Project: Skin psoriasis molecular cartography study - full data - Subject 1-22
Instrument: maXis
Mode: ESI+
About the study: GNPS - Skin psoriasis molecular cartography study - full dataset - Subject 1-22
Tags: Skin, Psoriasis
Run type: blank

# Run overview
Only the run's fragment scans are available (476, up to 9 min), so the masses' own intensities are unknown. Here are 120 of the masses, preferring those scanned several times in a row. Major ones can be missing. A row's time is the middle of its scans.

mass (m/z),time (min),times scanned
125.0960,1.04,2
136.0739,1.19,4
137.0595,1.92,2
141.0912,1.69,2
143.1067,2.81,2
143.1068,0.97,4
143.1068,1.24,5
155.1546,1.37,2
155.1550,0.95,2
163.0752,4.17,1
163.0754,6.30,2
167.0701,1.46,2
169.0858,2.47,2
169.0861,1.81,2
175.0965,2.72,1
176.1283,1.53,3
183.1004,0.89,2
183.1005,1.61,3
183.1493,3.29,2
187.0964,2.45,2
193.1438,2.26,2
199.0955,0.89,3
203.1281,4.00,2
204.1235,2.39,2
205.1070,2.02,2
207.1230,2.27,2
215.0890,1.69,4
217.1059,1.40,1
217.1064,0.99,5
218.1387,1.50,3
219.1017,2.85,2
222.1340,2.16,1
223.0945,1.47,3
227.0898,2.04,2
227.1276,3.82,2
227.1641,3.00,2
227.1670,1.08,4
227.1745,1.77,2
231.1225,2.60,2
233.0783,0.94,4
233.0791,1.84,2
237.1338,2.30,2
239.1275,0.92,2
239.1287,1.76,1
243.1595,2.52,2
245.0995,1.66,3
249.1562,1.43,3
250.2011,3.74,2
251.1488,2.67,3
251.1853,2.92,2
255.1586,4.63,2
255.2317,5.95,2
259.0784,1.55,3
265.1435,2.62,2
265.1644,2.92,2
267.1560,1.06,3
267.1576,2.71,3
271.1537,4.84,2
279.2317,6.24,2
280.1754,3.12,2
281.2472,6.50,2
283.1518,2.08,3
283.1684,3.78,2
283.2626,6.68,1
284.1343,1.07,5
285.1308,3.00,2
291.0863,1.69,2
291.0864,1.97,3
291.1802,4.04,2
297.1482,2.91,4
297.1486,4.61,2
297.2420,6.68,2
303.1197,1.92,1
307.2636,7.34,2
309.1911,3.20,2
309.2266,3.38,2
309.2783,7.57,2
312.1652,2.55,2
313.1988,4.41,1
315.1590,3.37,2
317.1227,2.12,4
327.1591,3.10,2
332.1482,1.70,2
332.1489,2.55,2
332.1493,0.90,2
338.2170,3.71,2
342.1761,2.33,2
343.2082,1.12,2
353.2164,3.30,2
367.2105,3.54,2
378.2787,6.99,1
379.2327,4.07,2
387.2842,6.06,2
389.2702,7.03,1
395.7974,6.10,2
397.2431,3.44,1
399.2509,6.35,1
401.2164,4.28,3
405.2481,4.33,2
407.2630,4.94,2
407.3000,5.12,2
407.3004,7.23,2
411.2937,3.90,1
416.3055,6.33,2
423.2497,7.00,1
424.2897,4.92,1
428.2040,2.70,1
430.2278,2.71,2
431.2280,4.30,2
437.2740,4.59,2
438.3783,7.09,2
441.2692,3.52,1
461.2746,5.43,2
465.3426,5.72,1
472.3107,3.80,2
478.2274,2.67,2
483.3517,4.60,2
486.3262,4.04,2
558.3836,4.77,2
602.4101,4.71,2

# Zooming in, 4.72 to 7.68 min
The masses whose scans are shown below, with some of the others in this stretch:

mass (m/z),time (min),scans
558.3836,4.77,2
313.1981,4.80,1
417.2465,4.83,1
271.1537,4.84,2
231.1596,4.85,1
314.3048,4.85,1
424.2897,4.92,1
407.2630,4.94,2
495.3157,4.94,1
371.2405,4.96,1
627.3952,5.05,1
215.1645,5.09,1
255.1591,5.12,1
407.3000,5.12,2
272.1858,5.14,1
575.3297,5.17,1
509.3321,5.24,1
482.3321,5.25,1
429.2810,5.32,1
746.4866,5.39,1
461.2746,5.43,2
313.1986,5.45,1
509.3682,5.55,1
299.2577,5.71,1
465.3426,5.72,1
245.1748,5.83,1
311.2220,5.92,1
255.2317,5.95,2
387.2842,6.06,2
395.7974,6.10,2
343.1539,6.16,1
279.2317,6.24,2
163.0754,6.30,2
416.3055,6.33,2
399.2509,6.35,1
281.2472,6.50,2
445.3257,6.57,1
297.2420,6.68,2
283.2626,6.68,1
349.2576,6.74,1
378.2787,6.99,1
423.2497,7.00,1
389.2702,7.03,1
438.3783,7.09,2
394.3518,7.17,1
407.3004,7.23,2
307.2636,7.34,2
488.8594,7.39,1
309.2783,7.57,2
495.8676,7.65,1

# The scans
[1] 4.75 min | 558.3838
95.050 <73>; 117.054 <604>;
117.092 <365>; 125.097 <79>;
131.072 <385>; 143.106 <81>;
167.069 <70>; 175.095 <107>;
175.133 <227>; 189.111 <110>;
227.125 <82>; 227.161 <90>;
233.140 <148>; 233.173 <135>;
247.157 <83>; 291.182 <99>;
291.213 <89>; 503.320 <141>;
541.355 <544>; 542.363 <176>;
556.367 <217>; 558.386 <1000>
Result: Tentative composition C26H56NO11+. This ion alone may not settle the call. Confidence 0.85.
Peaks:
558.386: C26H56NO11+ precursor
541.355: C26H53O11+ (NH3 lost)
291.182: C17H25NO3+•
247.157: C15H21NO2+•
233.140: C11H21O5+
189.111: C9H17O4+
175.133: C9H19O3+
175.095: C8H15O4+
167.069: C9H11O3+
143.106: C8H15O2+
125.097: C8H13O+
117.092: C6H13O2+
117.054: C5H9O3+
95.050: C6H7O+

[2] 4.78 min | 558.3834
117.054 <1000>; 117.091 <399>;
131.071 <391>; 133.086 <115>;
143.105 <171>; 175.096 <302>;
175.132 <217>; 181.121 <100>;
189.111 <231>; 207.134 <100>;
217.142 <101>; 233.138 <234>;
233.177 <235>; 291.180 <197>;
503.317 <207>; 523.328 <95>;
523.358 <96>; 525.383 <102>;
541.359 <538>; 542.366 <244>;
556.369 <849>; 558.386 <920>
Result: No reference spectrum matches. Formula candidates: C26H56NO11+ 0.42. Precursor loses NH3 to 541.359. Small ions: 117.054 C5H9O3+.

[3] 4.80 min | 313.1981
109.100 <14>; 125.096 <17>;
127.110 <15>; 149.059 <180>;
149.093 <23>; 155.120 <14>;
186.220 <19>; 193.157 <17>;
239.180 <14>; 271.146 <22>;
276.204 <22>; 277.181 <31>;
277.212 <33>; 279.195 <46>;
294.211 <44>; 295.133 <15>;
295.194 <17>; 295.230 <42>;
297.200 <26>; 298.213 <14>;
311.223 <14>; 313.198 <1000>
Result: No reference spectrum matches. No confident formula.

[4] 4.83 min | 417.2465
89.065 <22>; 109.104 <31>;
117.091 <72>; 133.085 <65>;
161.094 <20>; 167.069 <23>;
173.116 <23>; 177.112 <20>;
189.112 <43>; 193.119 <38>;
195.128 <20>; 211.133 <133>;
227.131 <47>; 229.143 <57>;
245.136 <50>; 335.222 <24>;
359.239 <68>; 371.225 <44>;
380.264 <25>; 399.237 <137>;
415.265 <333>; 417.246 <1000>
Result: Tentative composition C21H37O8+. This ion alone may not settle the call. Confidence 0.50.
Peaks:
417.246: C21H37O8+ precursor
399.237: C21H35O7+ (H2O lost)
335.222: C20H31O4+
245.136: C12H21O5+ (C9H16O3 lost)
229.143: C12H21O4+ (C9H16O4 lost)
211.133: C12H19O3+
189.112: C9H17O4+
177.112: C8H17O4+
173.116: C9H17O3+
167.069: C9H11O3+
133.085: C6H13O3+
117.091: C6H13O2+

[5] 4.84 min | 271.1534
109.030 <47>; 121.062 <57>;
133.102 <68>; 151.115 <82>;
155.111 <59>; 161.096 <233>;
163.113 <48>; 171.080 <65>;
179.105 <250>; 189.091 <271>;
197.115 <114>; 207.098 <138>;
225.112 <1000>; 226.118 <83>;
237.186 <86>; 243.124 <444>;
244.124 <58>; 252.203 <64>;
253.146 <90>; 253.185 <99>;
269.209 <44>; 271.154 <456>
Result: C14H23O5+; most likely C14H22O5 as [M+H]+. No structure assigned. Confidence 0.90.
Peaks:
271.154: C14H23O5+ precursor
243.124: C12H19O5+ (C2H4 lost)
225.112: C12H17O4+ (C2H6O lost)
197.115: C11H17O3+ (C3H6O2 lost)
189.091: C12H13O2+
179.105: C11H15O2+ (C3H8O3 lost)
171.080: C12H11O+
161.096: C11H13O+
133.102: C10H13+ (C4H10O5 lost)

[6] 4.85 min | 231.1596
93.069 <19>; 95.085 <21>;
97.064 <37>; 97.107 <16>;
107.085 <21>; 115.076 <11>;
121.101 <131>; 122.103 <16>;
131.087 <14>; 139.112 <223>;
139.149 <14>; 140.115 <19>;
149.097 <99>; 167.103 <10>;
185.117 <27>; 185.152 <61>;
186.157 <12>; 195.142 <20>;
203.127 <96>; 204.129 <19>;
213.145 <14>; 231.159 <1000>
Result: [M+H]+ of C12H22O4; best candidate, uncertain: 10-ethoxy-10-oxodecanoic acid, CCOC(=O)CCCCCCCCC(=O)O. Confidence 0.61. Likely class: Fatty Acyls.
Candidates for C12H22O4 [M+H]+, with the chance of each:
10-ethoxy-10-oxodecanoic acid, CCOC(=O)CCCCCCCCC(=O)O, p=0.61
Dodecanedioic acid, O=C(O)CCCCCCCCCCC(=O)O, p=0.04
none of these, p=0.35
Peaks:
231.159: C12H23O4+ precursor
203.127: C10H19O4+ (C2H4 lost)
185.152: C11H21O2+ (CH2O2 lost)
185.117: C10H17O3+ (C2H6O lost)
149.097: C10H13O+
139.112: C9H15O+ (C3H8O3 lost)
131.087: C10H11+
121.101: C9H13+
115.076: C6H11O2+ (C6H12O2 lost)
107.085: C8H11+
97.064: C6H9O+ (C6H14O3 lost)
95.085: C7H11+ (C5H12O4 lost)
93.069: C7H9+

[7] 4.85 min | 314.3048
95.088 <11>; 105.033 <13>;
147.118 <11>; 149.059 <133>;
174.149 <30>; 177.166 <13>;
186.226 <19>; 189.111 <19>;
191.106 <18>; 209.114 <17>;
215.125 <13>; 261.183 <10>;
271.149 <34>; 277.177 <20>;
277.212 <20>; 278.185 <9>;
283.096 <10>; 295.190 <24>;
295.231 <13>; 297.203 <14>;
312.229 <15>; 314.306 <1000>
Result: Tentative composition C19H40NO2+.

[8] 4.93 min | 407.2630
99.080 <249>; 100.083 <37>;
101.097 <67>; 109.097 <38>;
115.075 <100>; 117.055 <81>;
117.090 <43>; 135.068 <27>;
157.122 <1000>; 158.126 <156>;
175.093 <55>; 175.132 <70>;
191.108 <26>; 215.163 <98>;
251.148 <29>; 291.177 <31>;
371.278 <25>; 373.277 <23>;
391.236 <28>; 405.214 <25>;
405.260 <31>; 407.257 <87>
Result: C20H39O8+; most likely C20H38O8 as [M+H]+. No structure assigned. Confidence 0.86.
Peaks:
215.163: C12H23O3+ (C8H16O5 lost)
175.132: C9H19O3+
157.122: C9H17O2+
117.090: C6H13O2+
117.055: C5H9O3+
115.075: C6H11O2+
101.097: C6H13O+
99.080: C6H11O+

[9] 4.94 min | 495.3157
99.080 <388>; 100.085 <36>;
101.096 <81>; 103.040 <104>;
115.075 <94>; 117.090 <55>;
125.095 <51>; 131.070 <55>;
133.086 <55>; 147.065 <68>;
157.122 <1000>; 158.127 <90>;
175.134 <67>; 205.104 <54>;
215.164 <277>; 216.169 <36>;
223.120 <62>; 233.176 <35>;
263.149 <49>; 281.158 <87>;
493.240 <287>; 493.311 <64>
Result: C24H47O10+; most likely C24H46O10 as [M+H]+. No structure assigned. Confidence 0.87.
Peaks:
281.158: C12H25O7+
263.149: C12H23O6+
215.164: C12H23O3+
157.122: C9H17O2+
147.065: C6H11O4+
133.086: C6H13O3+
131.070: C6H11O3+
125.095: C8H13O+
117.090: C6H13O2+
115.075: C6H11O2+
103.040: C4H7O3+
101.096: C6H13O+
99.080: C6H11O+

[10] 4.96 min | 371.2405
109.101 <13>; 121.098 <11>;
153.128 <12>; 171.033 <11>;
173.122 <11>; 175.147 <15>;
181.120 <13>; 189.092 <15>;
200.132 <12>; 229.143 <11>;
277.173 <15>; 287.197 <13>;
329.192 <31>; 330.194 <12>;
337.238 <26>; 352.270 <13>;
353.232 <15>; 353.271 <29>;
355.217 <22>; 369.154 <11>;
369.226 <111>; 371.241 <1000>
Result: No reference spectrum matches. No confident formula. Precursor loses H2O to 353.232, C3H6 to 329.192. Small ions: 153.128 C10H17O+.

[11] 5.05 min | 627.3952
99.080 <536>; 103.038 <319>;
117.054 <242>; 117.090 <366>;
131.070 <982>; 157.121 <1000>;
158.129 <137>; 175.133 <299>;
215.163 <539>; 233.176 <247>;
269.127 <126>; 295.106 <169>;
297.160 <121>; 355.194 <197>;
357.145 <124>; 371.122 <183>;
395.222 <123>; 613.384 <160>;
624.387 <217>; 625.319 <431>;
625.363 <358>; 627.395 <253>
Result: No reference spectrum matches. No confident formula. Small ions: 117.054 C5H9O3+, 103.038 C4H7O3+.

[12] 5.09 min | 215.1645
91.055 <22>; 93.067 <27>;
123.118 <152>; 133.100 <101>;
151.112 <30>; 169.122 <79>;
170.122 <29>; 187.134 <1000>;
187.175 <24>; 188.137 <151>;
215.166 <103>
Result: C12H23O3+; most likely C12H22O3 as [M+H]+. No structure assigned. This scan alone may not settle the call. Confidence 0.73.
Peaks:
215.166: C12H23O3+ precursor
187.134: C10H19O3+ (C2H4 lost)
169.122: C10H17O2+ (C2H6O lost)
133.100: C10H13+
123.118: C9H15+ (C3H8O3 lost)

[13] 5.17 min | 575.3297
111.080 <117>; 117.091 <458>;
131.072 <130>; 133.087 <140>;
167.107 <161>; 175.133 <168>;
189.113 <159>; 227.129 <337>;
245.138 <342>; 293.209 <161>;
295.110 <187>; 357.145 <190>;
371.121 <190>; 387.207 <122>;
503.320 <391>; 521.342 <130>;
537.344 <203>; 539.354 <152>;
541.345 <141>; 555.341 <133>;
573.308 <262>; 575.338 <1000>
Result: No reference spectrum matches. No confident formula. Precursor loses H2S to 541.345, HCl to 539.354.

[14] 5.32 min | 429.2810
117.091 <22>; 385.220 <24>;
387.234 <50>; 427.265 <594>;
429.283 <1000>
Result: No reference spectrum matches. Formula candidates: C21H42NaO7+ 0.26.

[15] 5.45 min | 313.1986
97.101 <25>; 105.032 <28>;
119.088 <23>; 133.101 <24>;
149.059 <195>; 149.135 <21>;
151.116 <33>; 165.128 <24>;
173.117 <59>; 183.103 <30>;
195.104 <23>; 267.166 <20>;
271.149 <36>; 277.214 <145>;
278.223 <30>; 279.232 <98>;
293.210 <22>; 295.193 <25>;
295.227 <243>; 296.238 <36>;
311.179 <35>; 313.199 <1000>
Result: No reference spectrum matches. No confident formula. Small ions: 133.101 C10H13+, 97.101 C7H13+.

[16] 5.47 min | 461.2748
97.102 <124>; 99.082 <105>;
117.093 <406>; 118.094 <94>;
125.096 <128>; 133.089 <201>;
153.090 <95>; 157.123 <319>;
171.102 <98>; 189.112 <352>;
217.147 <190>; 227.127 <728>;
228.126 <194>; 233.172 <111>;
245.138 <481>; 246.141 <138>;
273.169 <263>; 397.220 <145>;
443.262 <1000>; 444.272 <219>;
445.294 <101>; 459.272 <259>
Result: C23H41O9+; most likely C23H40O9 as [M+H]+. No structure assigned. This scan alone may not settle the call. Confidence 0.88.
Peaks:
444.272: C23H40O8+•
443.262: C23H39O8+ (H2O lost)
397.220: C21H33O7+
273.169: C14H25O5+ (C9H16O4 lost)
245.138: C12H21O5+
227.127: C12H19O4+
189.112: C9H17O4+
171.102: C9H15O3+
157.123: C9H17O2+
153.090: C9H13O2+
125.096: C8H13O+
97.102: C7H13+

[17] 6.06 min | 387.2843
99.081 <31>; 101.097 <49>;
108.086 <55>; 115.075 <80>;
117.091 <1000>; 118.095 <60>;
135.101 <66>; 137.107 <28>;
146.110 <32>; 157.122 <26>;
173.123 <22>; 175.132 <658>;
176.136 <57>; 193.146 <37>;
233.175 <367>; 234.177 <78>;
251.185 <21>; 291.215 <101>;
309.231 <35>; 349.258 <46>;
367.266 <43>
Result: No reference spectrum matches. Formula candidates: C20H39N2O5+ 0.39. Small ions: 135.101 C6H15O3+.

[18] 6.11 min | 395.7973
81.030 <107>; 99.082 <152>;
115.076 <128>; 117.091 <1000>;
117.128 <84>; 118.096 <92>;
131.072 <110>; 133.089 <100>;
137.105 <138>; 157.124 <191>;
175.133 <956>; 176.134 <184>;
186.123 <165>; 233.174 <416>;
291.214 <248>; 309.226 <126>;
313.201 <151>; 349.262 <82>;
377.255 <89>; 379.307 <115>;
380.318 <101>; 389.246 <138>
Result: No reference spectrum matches. No confident formula. Small ions: 117.128 C7H17O+, 115.076 C6H11O2+, 99.082 C6H11O+.

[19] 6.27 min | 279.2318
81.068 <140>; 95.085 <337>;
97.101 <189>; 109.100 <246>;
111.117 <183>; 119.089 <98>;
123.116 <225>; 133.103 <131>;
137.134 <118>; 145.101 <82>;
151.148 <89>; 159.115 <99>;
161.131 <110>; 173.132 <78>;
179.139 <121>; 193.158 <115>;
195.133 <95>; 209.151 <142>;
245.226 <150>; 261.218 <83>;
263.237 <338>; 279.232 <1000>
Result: The ion is C18H31O2+.

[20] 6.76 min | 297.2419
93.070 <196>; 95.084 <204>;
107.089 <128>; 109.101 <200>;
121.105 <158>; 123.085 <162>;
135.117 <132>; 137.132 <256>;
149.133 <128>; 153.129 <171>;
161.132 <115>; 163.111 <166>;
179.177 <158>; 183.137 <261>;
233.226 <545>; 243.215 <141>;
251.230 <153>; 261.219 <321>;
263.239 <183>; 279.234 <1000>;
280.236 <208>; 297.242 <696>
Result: The ion is C18H33O3+.

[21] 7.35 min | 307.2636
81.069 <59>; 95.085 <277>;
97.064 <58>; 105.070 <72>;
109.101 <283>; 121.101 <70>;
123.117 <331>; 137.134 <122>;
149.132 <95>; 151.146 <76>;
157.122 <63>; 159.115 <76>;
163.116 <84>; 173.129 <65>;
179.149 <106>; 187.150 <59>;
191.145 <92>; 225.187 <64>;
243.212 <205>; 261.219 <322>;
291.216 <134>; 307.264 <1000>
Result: Tentatively the lipid FA 18:3 ethyl ester (C20H34O2, [M+H]+). Confidence 0.56.
Peaks:
307.264: C20H35O2+ precursor
261.219: C18H29O+ (C2H6O lost)
243.212: C18H27+
157.122: C9H17O2+ (C11H18 lost)
149.132: C11H17+ (C9H18O2 lost)
123.117: C9H15+ (C11H20O2 lost)
121.101: C9H13+ (C11H22O2 lost)
109.101: C8H13+ (C12H22O2 lost)
105.070: C8H9+
97.064: C6H9O+
95.085: C7H11+
81.069: C6H9+

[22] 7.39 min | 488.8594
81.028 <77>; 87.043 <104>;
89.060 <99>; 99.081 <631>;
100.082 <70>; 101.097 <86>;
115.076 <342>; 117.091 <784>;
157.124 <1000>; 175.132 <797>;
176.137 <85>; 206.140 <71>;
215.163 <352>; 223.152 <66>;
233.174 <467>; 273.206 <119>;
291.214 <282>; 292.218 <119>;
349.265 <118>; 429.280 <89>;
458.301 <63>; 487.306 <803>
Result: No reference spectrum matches. No confident formula. Small ions: 115.076 C6H11O2+, 99.081 C6H11O+, 89.060 C4H9O2+, 87.043 C4H7O2+.

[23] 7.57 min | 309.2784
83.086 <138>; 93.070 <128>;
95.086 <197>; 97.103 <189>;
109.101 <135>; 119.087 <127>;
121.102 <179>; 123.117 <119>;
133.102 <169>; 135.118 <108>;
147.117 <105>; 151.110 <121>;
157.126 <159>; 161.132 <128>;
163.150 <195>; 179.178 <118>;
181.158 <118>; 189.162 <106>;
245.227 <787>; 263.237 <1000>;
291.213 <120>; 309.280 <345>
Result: C20H37O2+; most likely C20H36O2 as [M+H]+. No structure assigned. Confidence 0.84.
Peaks:
309.280: C20H37O2+ precursor
263.237: C18H31O+ (C2H6O lost)
245.227: C18H29+
181.158: C12H21O+ (C8H16O lost)
161.132: C12H17+
147.117: C11H15+
123.117: C9H15+ (C11H22O2 lost)
109.101: C8H13+
95.086: C7H11+
93.070: C7H9+
83.086: C6H11+

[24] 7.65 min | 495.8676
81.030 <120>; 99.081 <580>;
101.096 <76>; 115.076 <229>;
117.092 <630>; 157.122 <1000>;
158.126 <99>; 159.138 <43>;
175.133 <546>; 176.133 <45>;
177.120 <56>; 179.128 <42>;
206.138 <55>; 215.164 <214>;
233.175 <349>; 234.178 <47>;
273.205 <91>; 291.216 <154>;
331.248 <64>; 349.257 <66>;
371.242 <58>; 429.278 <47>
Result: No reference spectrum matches. No confident formula. Small ions: 117.092 C6H13O2+, 115.076 C6H11O2+, 99.081 C6H11O+.

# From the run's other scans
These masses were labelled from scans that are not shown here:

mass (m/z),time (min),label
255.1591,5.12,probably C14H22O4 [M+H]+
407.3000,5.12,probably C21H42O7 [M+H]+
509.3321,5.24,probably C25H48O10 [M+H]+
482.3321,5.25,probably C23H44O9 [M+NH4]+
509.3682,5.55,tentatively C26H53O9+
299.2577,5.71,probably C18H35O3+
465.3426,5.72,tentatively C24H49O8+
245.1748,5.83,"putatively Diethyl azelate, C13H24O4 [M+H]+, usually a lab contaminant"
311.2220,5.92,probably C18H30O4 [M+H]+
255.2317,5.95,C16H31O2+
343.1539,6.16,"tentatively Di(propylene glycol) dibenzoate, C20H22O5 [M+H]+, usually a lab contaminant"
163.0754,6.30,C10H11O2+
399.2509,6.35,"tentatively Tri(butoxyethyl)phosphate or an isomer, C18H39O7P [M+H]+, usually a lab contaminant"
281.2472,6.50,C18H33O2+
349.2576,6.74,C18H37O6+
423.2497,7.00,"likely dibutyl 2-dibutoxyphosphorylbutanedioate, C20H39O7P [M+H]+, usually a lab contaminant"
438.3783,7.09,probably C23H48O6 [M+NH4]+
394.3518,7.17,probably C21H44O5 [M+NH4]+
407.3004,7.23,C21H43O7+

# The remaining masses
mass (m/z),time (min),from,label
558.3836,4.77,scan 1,tentatively C26H56NO11+
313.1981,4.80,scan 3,unknown
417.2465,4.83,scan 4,tentatively C21H37O8+
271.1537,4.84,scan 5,probably C14H22O5 [M+H]+
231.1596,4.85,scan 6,"tentatively 10-ethoxy-10-oxodecanoic acid, C12H22O4 [M+H]+"
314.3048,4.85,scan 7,tentatively C19H40NO2+
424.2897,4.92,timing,probably [M+NH4]+ of the molecule that gives 407.2630 (C20H38O8)
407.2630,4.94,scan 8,probably C20H38O8 [M+H]+
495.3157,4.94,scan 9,probably C24H46O10 [M+H]+
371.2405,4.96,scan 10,unknown
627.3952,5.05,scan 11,unknown
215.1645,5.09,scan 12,probably C12H22O3 [M+H]+
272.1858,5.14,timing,probably [M+NH4]+ of the molecule that gives 255.1591 (C14H22O4)
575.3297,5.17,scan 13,unknown
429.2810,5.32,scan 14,unknown
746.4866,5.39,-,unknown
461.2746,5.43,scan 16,probably C23H40O9 [M+H]+
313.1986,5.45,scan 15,unknown
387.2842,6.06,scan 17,unknown
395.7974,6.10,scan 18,unknown
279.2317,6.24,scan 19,probably C18H31O2+
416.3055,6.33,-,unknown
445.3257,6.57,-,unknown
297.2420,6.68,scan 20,probably C18H33O3+
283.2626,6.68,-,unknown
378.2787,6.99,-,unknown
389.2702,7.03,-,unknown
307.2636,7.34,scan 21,"tentatively FA 18:3 ethyl ester, C20H34O2 [M+H]+"
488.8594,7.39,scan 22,unknown
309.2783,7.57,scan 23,probably C20H36O2 [M+H]+
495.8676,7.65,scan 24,unknown

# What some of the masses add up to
- At 4.94 min, 2 masses probably come from one molecule, C20H38O8: 407.2630 [M+H]+ and 424.2897 [M+NH4]+.
- At 5.12 min, 2 masses probably come from one molecule, C14H22O4: 255.1591 [M+H]+ and 272.1858 [M+NH4]+.